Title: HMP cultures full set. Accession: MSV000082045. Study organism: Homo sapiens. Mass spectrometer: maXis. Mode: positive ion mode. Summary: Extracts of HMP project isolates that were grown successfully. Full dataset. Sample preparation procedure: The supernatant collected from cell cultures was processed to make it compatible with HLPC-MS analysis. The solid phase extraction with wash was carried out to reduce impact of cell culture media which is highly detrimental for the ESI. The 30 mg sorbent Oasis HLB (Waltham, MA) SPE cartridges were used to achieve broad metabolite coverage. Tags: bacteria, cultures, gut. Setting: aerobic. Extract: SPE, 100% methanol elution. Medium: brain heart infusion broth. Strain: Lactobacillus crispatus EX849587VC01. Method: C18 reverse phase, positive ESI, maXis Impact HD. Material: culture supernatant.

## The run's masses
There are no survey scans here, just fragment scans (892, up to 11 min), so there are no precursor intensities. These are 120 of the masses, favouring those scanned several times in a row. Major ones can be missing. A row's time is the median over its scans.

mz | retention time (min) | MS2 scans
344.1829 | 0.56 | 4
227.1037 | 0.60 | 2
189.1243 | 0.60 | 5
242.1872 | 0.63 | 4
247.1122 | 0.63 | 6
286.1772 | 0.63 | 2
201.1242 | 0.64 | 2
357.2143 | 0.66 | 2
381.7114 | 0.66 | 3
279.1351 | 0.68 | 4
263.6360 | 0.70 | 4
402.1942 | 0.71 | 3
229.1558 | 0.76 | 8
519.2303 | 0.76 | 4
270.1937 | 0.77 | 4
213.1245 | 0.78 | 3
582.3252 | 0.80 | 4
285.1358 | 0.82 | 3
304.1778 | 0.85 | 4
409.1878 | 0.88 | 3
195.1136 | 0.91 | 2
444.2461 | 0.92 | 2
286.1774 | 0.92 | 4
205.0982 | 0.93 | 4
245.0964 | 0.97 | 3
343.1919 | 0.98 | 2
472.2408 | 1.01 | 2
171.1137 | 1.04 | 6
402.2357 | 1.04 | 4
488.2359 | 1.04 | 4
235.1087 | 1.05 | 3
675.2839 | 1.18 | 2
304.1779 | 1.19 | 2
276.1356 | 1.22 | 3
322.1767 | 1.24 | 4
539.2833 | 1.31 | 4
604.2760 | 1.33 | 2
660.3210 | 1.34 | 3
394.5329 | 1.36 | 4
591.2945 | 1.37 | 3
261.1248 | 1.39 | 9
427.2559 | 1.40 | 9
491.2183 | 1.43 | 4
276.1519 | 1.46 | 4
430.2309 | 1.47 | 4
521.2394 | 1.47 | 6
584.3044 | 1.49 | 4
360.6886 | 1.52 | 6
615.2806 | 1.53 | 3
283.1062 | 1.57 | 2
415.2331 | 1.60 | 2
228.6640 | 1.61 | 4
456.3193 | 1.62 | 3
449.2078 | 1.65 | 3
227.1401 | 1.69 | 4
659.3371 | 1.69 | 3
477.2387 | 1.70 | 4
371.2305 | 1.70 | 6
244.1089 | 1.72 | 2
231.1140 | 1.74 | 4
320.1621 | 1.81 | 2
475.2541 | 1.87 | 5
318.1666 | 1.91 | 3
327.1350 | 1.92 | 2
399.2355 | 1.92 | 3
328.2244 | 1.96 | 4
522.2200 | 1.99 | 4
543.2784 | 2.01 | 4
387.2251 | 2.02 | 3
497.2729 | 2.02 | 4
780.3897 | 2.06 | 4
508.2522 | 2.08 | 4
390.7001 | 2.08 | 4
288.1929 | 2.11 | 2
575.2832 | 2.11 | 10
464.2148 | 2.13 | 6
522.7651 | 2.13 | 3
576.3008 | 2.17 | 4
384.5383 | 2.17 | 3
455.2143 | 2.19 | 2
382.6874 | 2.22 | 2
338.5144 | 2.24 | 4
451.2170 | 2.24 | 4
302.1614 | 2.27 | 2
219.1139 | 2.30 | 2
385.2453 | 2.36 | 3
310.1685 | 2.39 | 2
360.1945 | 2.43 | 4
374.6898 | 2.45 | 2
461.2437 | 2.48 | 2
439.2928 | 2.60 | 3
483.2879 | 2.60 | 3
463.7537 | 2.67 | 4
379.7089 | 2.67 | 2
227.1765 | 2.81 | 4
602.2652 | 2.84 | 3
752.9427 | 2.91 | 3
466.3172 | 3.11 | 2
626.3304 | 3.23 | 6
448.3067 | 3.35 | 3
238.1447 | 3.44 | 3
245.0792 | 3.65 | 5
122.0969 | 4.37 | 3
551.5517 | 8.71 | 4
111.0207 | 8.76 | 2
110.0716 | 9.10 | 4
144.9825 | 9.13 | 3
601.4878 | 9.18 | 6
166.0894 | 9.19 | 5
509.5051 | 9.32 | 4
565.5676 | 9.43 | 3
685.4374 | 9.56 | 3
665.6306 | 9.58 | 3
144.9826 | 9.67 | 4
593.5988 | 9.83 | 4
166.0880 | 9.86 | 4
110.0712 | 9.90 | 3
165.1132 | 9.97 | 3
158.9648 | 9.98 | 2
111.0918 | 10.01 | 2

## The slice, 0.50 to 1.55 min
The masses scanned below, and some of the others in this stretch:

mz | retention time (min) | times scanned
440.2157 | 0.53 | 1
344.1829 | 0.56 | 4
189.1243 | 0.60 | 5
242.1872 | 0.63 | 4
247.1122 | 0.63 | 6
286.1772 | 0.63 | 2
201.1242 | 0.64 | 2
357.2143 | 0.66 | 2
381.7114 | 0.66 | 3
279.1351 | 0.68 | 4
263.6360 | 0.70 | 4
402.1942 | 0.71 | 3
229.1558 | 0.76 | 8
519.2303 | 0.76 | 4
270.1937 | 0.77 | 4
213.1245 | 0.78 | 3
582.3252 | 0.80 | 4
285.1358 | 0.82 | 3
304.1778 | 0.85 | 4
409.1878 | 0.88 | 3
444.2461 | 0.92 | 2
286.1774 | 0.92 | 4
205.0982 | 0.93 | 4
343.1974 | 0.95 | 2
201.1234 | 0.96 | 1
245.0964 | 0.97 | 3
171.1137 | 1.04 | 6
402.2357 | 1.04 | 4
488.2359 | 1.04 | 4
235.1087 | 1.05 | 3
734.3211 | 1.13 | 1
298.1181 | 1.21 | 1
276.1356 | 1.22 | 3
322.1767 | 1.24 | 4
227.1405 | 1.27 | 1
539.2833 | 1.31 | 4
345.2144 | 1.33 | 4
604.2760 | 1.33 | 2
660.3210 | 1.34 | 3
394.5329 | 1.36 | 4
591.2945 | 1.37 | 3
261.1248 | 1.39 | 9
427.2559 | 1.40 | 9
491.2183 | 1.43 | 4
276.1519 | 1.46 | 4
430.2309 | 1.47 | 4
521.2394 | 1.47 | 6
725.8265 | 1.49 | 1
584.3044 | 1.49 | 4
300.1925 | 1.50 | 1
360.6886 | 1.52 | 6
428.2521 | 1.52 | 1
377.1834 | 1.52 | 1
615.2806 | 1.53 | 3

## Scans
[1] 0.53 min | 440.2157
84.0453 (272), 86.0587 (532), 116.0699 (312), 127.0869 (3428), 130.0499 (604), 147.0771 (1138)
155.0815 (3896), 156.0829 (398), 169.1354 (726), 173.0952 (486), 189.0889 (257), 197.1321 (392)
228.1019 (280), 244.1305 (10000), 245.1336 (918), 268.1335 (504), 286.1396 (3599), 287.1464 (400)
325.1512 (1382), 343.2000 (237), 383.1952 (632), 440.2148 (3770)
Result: Small ions: 169.1354 C9H17N2O+, 130.0499 C5H8NO3+. Tentative formulas, best first: C20H26N9O3+, score 0.18. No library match.

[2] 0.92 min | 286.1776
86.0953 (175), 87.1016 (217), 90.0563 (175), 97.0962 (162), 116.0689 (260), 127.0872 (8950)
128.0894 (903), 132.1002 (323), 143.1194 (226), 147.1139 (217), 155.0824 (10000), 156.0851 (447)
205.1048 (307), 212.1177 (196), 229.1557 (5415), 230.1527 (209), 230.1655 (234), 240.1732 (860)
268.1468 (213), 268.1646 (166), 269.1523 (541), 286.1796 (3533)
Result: C13H24N3O4+; most likely C13H23N3O4 as [M+H]+. No structure assigned. This scan alone may not settle the call.
Structure candidates for C13H23N3O4 [M+H]+, most likely first: Gly-Pro-Ile, CCC(C)C(NC(=O)C1CCCN1C(=O)CN)C(=O)O, p=6%; Gly-Pro-Leu, CC(C)CC(NC(=O)C1CCCN1C(=O)CN)C(=O)O, p=6%; none of these, p=88%
Peaks: 286.1796 C13H24N3O4+ precursor; 269.1523 C13H21N2O4+ (NH3 lost); 240.1732 C12H22N3O2+ (CH2O2 lost); 229.1557 C11H21N2O3+ (C2H3NO lost); 155.0824 C7H11N2O2+ (C6H13NO2 lost); 127.0872 C6H11N2O+ (C7H13NO3 lost)

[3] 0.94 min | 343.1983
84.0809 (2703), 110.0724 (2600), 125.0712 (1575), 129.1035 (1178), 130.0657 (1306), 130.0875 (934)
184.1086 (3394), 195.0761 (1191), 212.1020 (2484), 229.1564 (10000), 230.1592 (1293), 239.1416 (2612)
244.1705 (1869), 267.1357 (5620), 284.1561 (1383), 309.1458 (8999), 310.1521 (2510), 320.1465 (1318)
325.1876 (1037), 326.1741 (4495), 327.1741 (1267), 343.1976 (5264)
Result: Ion formula probably C15H27N4O5+.
Peaks: 343.1976 C15H27N4O5+ precursor; 326.1741 C15H24N3O5+ (NH3 lost); 325.1876 C15H25N4O4+ (H2O lost); 310.1521 C15H22N2O5+•; 267.1357 C13H19N2O4+ (C2H8N2O lost); 244.1705 C14H20N4+•; 239.1416 C12H19N2O3+ (C3H8N2O2 lost); 229.1564 C11H21N2O3+ (C4H6N2O2 lost); 195.0761 C9H11N2O3+ (C6H16N2O2 lost); 184.1086 C8H14N3O2+ (C7H13NO3 lost); 130.0875 C6H12NO2+; 130.0657 C9H8N+; 129.1035 C6H13N2O+; 125.0712 C6H9N2O+; 110.0724 C5H8N3+; 84.0809 C5H10N+

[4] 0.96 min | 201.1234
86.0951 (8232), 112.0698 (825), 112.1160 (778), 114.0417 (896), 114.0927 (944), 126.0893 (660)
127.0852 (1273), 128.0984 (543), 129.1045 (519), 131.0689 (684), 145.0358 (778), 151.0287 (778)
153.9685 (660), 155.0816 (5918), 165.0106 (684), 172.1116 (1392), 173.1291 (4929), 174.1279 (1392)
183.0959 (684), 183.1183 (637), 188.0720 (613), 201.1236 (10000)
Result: C9H17N2O3+; most likely C9H16N2O3 as [M+H]+. No structure assigned.

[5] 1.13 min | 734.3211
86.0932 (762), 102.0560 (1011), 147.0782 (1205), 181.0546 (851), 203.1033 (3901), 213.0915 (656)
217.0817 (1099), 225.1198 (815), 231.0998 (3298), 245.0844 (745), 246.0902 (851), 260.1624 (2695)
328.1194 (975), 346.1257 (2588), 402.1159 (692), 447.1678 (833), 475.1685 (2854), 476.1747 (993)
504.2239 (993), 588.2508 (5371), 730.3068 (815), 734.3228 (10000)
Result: C29H48N7O15+; most likely C29H47N7O15 as [M+H]+. No structure assigned. This scan alone may not settle the call.
Peaks: 734.3228 C29H48N7O15+ precursor; 225.1198 C6H17N4O5+; 217.0817 C8H13N2O5+; 213.0915 C14H13O2+; 102.0560 C4H8NO2+

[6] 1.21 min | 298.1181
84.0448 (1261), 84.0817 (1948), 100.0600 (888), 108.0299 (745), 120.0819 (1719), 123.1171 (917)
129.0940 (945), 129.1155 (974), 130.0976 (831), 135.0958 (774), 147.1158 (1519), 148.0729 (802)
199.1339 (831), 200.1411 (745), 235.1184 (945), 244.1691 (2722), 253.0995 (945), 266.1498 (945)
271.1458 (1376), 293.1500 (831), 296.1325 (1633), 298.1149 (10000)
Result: Ion formula probably C14H17N3NaO3+. Another ion of the same compound would help confirm this.

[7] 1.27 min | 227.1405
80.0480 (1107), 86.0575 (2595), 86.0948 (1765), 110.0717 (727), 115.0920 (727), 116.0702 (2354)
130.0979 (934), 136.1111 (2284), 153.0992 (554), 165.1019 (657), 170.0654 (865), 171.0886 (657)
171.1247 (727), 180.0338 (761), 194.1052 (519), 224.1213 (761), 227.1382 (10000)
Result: Ion formula probably C11H19N2O3+. This scan alone may not settle the call.

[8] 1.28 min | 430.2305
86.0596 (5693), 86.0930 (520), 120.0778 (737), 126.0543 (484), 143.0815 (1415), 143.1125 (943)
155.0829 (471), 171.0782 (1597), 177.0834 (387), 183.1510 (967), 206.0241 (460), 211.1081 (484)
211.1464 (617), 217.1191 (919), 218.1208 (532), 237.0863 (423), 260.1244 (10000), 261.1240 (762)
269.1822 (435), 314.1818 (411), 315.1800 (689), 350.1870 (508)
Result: C18H32N5O7+; most likely C18H31N5O7 as [M+H]+. No structure assigned. This scan alone may not settle the call.
Structure candidates for C18H31N5O7 [M+H]+, most likely first: CC(C)CC(NC(=O)CN)C(=O)N1CC(O)CC1C(=O)NCC(=O)NC(C)C(=O)O (in silico), p=8%; CCC(C)C(NC(=O)CN)C(=O)N1CC(O)CC1C(=O)NCC(=O)NC(C)C(=O)O (in silico), p=3%; none of these, p=89%
Peaks: 314.1818 C13H24N5O4+ (C5H8O3 lost); 269.1822 C9H25N4O5+ (C9H7NO2 lost); 260.1244 C10H18N3O5+ (C8H14N2O2 lost); 217.1191 C9H17N2O4+; 211.1464 C11H19N2O2+; 211.1081 C10H15N2O3+; 183.1510 C10H19N2O+; 171.0782 C7H11N2O3+; 155.0829 C7H11N2O2+; 143.0815 C6H11N2O2+; 120.0778 C3H10N3O2+; 86.0596 C4H8NO+

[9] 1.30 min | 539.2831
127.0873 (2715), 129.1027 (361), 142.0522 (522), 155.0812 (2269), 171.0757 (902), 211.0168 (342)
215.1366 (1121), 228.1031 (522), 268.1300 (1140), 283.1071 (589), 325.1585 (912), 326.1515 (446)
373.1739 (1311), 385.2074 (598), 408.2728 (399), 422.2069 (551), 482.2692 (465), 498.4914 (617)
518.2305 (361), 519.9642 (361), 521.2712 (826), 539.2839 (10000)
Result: C24H39N6O8+; most likely C24H38N6O8 as [M+H]+. No structure assigned. This scan alone may not settle the call.
Structure candidates for C24H38N6O8 [M+H]+, most likely first: CC(C)C(NC(=O)C1CCCN1C(=O)CNC(=O)C1CC(O)CN1C(=O)C1CCCN1C(=O)CN)C(=O)O (in silico), p=18%; none of these, p=82%
Peaks: 539.2839 C24H39N6O8+ precursor; 521.2712 C24H37N6O7+ (H2O lost); 422.2069 C19H28N5O6+ (C5H11NO2 lost); 373.1739 C15H25N4O7+ (C9H14N2O lost); 326.1515 C20H22O4+•; 268.1300 C12H18N3O4+; 228.1031 C14H14NO2+; 155.0812 C7H11N2O2+; 142.0522 C9H6N2+•; 129.1027 C6H13N2O+; 127.0873 C6H11N2O+

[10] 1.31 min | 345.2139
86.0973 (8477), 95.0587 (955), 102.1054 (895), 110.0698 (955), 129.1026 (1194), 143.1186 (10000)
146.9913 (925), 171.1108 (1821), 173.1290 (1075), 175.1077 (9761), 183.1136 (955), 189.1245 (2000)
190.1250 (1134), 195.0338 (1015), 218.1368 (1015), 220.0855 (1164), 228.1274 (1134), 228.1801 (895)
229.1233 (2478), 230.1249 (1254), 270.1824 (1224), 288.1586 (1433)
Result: Ion formula probably C15H29N4O5+. This scan alone may not settle the call.
Peaks: 270.1824 C13H24N3O3+ (C2H5NO2 lost); 229.1233 C13H15N3O+•; 228.1274 C14H16N2O+•; 189.1245 C8H17N2O3+ (C7H12N2O2 lost); 183.1136 C9H15N2O2+ (C6H14N2O3 lost); 175.1077 C7H15N2O3+ (C8H14N2O2 lost); 173.1290 C8H17N2O2+ (C7H12N2O3 lost); 143.1186 C7H15N2O+; 129.1026 C6H13N2O+; 86.0973 C5H12N+

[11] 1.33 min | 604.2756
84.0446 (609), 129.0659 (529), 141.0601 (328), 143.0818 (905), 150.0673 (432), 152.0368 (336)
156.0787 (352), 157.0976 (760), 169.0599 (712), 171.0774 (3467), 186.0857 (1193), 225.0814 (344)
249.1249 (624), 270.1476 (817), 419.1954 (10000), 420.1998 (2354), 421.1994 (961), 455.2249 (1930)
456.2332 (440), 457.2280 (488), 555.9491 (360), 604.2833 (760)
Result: C24H42N7O9S+; most likely C24H41N7O9S as [M+H]+. No structure assigned. Likely class: Carboxylic acids and derivatives.
Structure candidates for C24H41N7O9S [M+H]+, most likely first: CSCCC(NC(=O)C(NC(=O)CNC(=O)C1CC(O)CN1C(=O)C(CCC(N)=O)NC(=O)CN)C(C)C)C(=O)O (in silico), p=19%; none of these, p=81%
Peaks: 604.2833 C24H42N7O9S+ precursor; 456.2332 C21H34N3O8+ (C3H8N4OS lost); 249.1249 C13H17N2O3+; 171.0774 C7H11N2O3+; 157.0976 C7H13N2O2+; 150.0673 C7H8N3O+; 143.0818 C6H11N2O2+; 129.0659 C5H9N2O2+; 84.0446 C4H6NO+

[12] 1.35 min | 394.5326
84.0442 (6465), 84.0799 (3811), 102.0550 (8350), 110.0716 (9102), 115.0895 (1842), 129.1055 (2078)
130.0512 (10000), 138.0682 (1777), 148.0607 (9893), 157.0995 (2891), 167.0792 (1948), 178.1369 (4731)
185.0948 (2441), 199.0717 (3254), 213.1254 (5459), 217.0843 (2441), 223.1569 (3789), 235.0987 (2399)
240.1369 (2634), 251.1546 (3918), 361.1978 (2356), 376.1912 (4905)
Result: Small ions: 102.0550 C4H8NO2+, 84.0799 C5H10N+, 84.0442 C4H6NO+. No formula scored well. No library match.

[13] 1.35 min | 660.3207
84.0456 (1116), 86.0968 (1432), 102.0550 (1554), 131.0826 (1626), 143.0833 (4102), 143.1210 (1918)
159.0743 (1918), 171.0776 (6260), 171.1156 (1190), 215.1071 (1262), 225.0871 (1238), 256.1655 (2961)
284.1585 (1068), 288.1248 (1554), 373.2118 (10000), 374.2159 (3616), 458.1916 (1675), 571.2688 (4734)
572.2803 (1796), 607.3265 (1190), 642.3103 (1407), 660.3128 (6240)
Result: Precursor loses H2O to 642.3103. Small ions: 102.0550 C4H8NO2+, 86.0968 C5H12N+, 84.0456 C4H6NO+. No formula scored well. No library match.

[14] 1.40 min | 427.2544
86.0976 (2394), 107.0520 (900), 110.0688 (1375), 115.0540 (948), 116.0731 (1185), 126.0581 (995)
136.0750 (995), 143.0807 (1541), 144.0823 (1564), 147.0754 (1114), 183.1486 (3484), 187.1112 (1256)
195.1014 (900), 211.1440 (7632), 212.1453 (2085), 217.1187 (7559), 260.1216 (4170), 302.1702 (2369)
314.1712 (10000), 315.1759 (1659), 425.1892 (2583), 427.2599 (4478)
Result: Ion formula probably C20H35N4O6+.
Peaks: 427.2599 C20H35N4O6+ precursor; 314.1712 C14H24N3O5+ (C6H11NO lost); 302.1702 C13H24N3O5+ (C7H11NO lost); 217.1187 C9H17N2O4+; 211.1440 C11H19N2O2+; 195.1014 C11H15O3+; 183.1486 C10H19N2O+; 144.0823 C10H10N+; 115.0540 C9H7+; 86.0976 C5H12N+

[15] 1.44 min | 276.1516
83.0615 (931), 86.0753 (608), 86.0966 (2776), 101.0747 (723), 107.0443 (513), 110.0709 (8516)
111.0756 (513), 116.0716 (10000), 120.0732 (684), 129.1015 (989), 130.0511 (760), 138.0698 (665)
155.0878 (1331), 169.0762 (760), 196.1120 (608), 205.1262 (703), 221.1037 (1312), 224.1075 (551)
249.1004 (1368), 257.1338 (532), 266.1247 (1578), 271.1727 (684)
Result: Small ions: 86.0966 C5H12N+, 83.0615 C4H7N2+. No formula scored well. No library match.

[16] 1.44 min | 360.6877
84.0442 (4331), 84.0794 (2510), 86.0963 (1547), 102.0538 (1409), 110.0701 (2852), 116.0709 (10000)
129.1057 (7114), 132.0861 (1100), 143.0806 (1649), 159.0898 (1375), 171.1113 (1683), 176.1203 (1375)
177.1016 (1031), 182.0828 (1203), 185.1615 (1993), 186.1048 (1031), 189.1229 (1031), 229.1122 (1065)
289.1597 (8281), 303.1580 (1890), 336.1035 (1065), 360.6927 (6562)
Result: Small ions: 116.0709 C5H10NO2+, 86.0963 C5H12N+. No formula scored well. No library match.

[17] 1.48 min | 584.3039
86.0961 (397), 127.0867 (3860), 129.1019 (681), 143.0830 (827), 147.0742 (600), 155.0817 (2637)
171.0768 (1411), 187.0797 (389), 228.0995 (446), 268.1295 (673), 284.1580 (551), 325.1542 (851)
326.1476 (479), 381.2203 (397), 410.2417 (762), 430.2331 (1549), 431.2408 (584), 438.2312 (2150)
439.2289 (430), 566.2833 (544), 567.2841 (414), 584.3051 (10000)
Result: C25H42N7O9+; most likely C25H41N7O9 as [M+H]+. No structure assigned. This scan alone may not settle the call.
Peaks: 584.3051 C25H42N7O9+ precursor; 438.2312 C15H32N7O8+ (C10H10O lost); 284.1580 C8H22N5O6+; 171.0768 C7H11N2O3+; 155.0817 C7H11N2O2+; 143.0830 C6H11N2O2+; 129.1019 C6H13N2O+; 127.0867 C6H11N2O+; 86.0961 C5H12N+

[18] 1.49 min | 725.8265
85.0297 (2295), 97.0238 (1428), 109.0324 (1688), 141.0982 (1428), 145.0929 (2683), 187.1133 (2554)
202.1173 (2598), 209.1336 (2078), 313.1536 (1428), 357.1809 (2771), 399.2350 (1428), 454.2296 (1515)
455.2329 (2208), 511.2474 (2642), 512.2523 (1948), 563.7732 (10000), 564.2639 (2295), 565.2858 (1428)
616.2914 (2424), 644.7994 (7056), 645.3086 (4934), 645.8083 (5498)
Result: Precursor loses C6H10O5 to 563.7732. Small ions: 85.0297 C4H5O2+. No formula scored well. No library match.

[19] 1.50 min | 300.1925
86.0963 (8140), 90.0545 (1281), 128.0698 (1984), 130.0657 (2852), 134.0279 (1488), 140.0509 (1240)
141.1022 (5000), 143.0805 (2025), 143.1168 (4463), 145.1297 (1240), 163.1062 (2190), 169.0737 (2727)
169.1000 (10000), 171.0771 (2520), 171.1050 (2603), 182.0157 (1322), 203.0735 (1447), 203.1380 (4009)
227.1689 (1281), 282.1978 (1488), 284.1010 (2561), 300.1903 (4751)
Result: Ion formula probably C14H26N3O4+. This scan alone may not settle the call.

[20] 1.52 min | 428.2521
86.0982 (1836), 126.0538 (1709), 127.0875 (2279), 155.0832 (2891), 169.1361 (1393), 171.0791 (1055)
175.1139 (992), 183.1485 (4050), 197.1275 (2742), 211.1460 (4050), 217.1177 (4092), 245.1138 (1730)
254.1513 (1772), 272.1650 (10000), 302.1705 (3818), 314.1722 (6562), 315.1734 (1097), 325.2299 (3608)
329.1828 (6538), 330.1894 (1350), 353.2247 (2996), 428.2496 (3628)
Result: [M+H]+ of C19H33N5O6; a weak lead is CC(C)C(N)C(=O)N1CCCC1C(=O)NCC(=O)NC(C(=O)NCC(=O)O)C(C)C or something close to it. Likely class: Polypeptides. This scan alone may not settle the call.
Peaks: 428.2496 C19H34N5O6+ precursor; 330.1894 C14H26N4O5+•; 329.1828 C14H25N4O5+ (C5H9NO lost); 314.1722 C14H24N3O5+ (C5H10N2O lost); 302.1705 C13H24N3O5+ (C6H10N2O lost); 272.1650 C17H22NO2+; 254.1513 C12H20N3O3+ (C7H14N2O3 lost); 245.1138 C10H17N2O5+ (C9H17N3O lost); 211.1460 C11H19N2O2+; 197.1275 C8H15N5O+•; 171.0791 C10H9N3+•; 155.0832 C7H11N2O2+; 127.0875 C6H11N2O+; 126.0538 C4H6N4O+•

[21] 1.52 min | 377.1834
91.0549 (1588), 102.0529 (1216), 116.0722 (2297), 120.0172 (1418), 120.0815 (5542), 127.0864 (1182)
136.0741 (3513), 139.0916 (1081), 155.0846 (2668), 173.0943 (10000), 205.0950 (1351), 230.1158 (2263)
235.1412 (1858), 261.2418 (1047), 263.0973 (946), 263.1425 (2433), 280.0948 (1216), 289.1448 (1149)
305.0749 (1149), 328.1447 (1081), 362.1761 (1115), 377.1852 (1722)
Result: Ion formula probably C18H25N4O5+.
Structure candidates for C18H24N4O5 [M+H]+, most likely first: NC(Cc1ccccc1)C(=O)NCC(=O)N1CCCC1C(=O)NCC(=O)O, p=31%; none of these, p=69%
Peaks: 377.1852 C18H25N4O5+ precursor; 280.0948 C12H14N3O5+ (C6H11N lost); 263.1425 C17H17N3+•; 235.1412 C8H19N4O4+ (C10H6O lost); 173.0943 C10H11N3+•; 127.0864 C6H11N2O+; 120.0815 C8H10N+; 116.0722 C5H10NO2+; 91.0549 C7H7+

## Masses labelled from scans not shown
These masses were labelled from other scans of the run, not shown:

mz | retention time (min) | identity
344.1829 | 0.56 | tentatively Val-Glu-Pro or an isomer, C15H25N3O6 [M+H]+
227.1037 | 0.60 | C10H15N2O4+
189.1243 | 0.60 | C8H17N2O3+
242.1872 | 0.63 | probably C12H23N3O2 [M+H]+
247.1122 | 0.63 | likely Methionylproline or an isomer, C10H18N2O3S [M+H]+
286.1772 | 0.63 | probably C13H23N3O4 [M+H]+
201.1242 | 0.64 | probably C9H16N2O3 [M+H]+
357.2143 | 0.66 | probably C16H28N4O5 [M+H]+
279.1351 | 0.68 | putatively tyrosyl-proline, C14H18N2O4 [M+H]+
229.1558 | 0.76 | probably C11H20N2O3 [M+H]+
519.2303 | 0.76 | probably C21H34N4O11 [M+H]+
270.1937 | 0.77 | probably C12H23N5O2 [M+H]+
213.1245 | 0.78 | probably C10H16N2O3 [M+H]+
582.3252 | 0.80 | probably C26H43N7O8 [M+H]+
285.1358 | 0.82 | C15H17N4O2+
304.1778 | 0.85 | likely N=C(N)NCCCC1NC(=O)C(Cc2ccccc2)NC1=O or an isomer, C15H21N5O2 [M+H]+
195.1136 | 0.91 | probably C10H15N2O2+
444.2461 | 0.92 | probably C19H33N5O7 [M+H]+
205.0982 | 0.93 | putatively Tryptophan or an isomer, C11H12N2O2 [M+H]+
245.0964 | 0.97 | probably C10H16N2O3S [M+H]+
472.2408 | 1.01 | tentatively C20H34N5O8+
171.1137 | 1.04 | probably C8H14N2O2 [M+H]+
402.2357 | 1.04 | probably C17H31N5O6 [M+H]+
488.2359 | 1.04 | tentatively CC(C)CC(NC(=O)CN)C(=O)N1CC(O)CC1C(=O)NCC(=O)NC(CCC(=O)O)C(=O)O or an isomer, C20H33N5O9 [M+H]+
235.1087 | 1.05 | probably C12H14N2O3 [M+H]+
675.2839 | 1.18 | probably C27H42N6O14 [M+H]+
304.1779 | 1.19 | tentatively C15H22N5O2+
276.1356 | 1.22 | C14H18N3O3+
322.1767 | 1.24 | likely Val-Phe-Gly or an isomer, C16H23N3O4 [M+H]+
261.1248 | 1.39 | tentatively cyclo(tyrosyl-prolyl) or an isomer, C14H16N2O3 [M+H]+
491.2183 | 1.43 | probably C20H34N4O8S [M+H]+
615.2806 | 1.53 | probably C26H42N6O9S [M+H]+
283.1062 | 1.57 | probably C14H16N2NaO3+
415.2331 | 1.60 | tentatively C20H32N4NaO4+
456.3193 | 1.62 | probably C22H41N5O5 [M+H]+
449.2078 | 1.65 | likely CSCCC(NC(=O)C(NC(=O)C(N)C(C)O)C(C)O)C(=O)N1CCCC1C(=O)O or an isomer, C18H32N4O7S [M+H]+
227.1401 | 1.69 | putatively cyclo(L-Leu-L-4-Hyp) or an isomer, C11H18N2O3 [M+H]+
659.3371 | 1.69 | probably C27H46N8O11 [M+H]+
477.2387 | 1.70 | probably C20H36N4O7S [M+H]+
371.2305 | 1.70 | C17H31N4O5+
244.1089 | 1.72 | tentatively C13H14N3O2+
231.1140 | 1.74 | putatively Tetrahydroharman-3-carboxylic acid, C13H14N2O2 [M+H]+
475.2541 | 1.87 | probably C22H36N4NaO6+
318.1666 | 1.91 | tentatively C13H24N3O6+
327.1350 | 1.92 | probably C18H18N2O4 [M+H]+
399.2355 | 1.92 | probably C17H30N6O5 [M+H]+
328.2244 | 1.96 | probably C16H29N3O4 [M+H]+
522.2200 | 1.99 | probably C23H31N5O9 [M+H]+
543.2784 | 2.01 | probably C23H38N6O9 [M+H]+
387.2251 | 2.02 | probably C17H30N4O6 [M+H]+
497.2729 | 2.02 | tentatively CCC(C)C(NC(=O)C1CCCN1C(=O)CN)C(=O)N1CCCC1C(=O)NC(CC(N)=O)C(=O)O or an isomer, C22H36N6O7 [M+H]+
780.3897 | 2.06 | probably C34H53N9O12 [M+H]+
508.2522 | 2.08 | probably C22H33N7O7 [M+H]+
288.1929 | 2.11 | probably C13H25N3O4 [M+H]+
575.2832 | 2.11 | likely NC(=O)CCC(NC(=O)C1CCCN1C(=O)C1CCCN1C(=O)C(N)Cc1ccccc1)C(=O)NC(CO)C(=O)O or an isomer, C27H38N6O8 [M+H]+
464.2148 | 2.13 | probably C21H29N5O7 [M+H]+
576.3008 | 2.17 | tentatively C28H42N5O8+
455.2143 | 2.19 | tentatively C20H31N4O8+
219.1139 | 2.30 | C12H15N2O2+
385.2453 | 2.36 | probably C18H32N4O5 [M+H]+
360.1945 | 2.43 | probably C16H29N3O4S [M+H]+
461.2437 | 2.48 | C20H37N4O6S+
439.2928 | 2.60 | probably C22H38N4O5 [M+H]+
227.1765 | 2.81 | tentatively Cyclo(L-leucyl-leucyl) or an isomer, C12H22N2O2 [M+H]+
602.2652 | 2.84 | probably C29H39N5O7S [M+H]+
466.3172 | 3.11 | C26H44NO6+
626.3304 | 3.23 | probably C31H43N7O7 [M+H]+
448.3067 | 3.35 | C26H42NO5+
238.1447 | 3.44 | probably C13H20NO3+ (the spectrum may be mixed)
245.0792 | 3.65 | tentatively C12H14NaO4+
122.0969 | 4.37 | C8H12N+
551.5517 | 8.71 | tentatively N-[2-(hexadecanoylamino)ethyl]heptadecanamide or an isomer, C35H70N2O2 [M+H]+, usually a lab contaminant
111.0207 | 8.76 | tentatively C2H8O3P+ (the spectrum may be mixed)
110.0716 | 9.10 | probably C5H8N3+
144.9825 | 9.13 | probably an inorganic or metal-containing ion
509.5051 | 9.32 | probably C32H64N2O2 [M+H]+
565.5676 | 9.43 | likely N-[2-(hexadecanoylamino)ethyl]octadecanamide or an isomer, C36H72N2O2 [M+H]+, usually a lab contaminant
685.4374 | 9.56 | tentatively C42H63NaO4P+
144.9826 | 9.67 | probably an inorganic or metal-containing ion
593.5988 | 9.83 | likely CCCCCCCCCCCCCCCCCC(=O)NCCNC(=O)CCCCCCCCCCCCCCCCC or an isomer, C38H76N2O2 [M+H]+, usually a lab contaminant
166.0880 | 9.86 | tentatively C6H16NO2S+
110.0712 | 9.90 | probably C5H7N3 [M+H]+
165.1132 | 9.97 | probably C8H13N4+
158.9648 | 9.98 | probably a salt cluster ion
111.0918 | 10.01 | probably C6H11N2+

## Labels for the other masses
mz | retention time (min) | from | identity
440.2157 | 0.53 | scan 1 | unknown
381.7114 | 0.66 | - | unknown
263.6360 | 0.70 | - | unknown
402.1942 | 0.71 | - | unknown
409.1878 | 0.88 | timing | probably [2M+H]+ of the molecule that gives 205.0982 (putatively Tryptophan or an isomer)
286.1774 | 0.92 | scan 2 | probably C13H23N3O4 [M+H]+
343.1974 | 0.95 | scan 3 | tentatively C15H27N4O5+
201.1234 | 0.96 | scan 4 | probably C9H16N2O3 [M+H]+
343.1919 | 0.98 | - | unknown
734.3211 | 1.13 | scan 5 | probably C29H47N7O15 [M+H]+
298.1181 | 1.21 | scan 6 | tentatively C14H17N3NaO3+
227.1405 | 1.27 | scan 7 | tentatively C11H19N2O3+
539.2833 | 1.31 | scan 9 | probably C24H38N6O8 [M+H]+
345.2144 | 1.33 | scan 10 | tentatively C15H29N4O5+
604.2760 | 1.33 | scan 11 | probably C24H41N7O9S [M+H]+
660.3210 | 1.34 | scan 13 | unknown
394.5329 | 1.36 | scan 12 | unknown
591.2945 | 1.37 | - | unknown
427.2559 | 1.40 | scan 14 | tentatively C20H35N4O6+
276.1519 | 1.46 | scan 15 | unknown
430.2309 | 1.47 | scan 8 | probably C18H31N5O7 [M+H]+
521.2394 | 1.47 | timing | probably [2M+H]+ of the molecule that gives 261.1248 (tentatively cyclo(tyrosyl-prolyl) or an isomer)
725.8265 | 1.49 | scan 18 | unknown
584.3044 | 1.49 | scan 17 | probably C25H41N7O9 [M+H]+
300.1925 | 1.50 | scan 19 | tentatively C14H26N3O4+
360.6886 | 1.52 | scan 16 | unknown
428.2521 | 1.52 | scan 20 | tentatively CC(C)C(N)C(=O)N1CCCC1C(=O)NCC(=O)NC(C(=O)NCC(=O)O)C(C)C or an isomer, C19H33N5O6 [M+H]+
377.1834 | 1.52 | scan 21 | tentatively C18H25N4O5+
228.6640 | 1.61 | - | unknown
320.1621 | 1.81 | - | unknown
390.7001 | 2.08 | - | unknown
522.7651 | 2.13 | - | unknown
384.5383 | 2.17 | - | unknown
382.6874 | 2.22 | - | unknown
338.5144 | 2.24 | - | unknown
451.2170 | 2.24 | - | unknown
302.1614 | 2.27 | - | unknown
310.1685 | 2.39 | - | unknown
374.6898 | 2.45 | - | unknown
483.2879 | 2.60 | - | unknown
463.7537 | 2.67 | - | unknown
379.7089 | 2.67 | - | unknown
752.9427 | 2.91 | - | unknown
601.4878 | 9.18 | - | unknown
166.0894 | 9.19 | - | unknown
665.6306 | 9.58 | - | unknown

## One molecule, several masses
- At 0.93 min, 2 masses probably come from one molecule, putatively Tryptophan or an isomer (C11H12N2O2): 205.0982 [M+H]+ and 409.1878 [2M+H]+.
- At 1.39 min, 2 masses probably come from one molecule, tentatively cyclo(tyrosyl-prolyl) or an isomer (C14H16N2O3): 261.1248 [M+H]+ and 521.2394 [2M+H]+.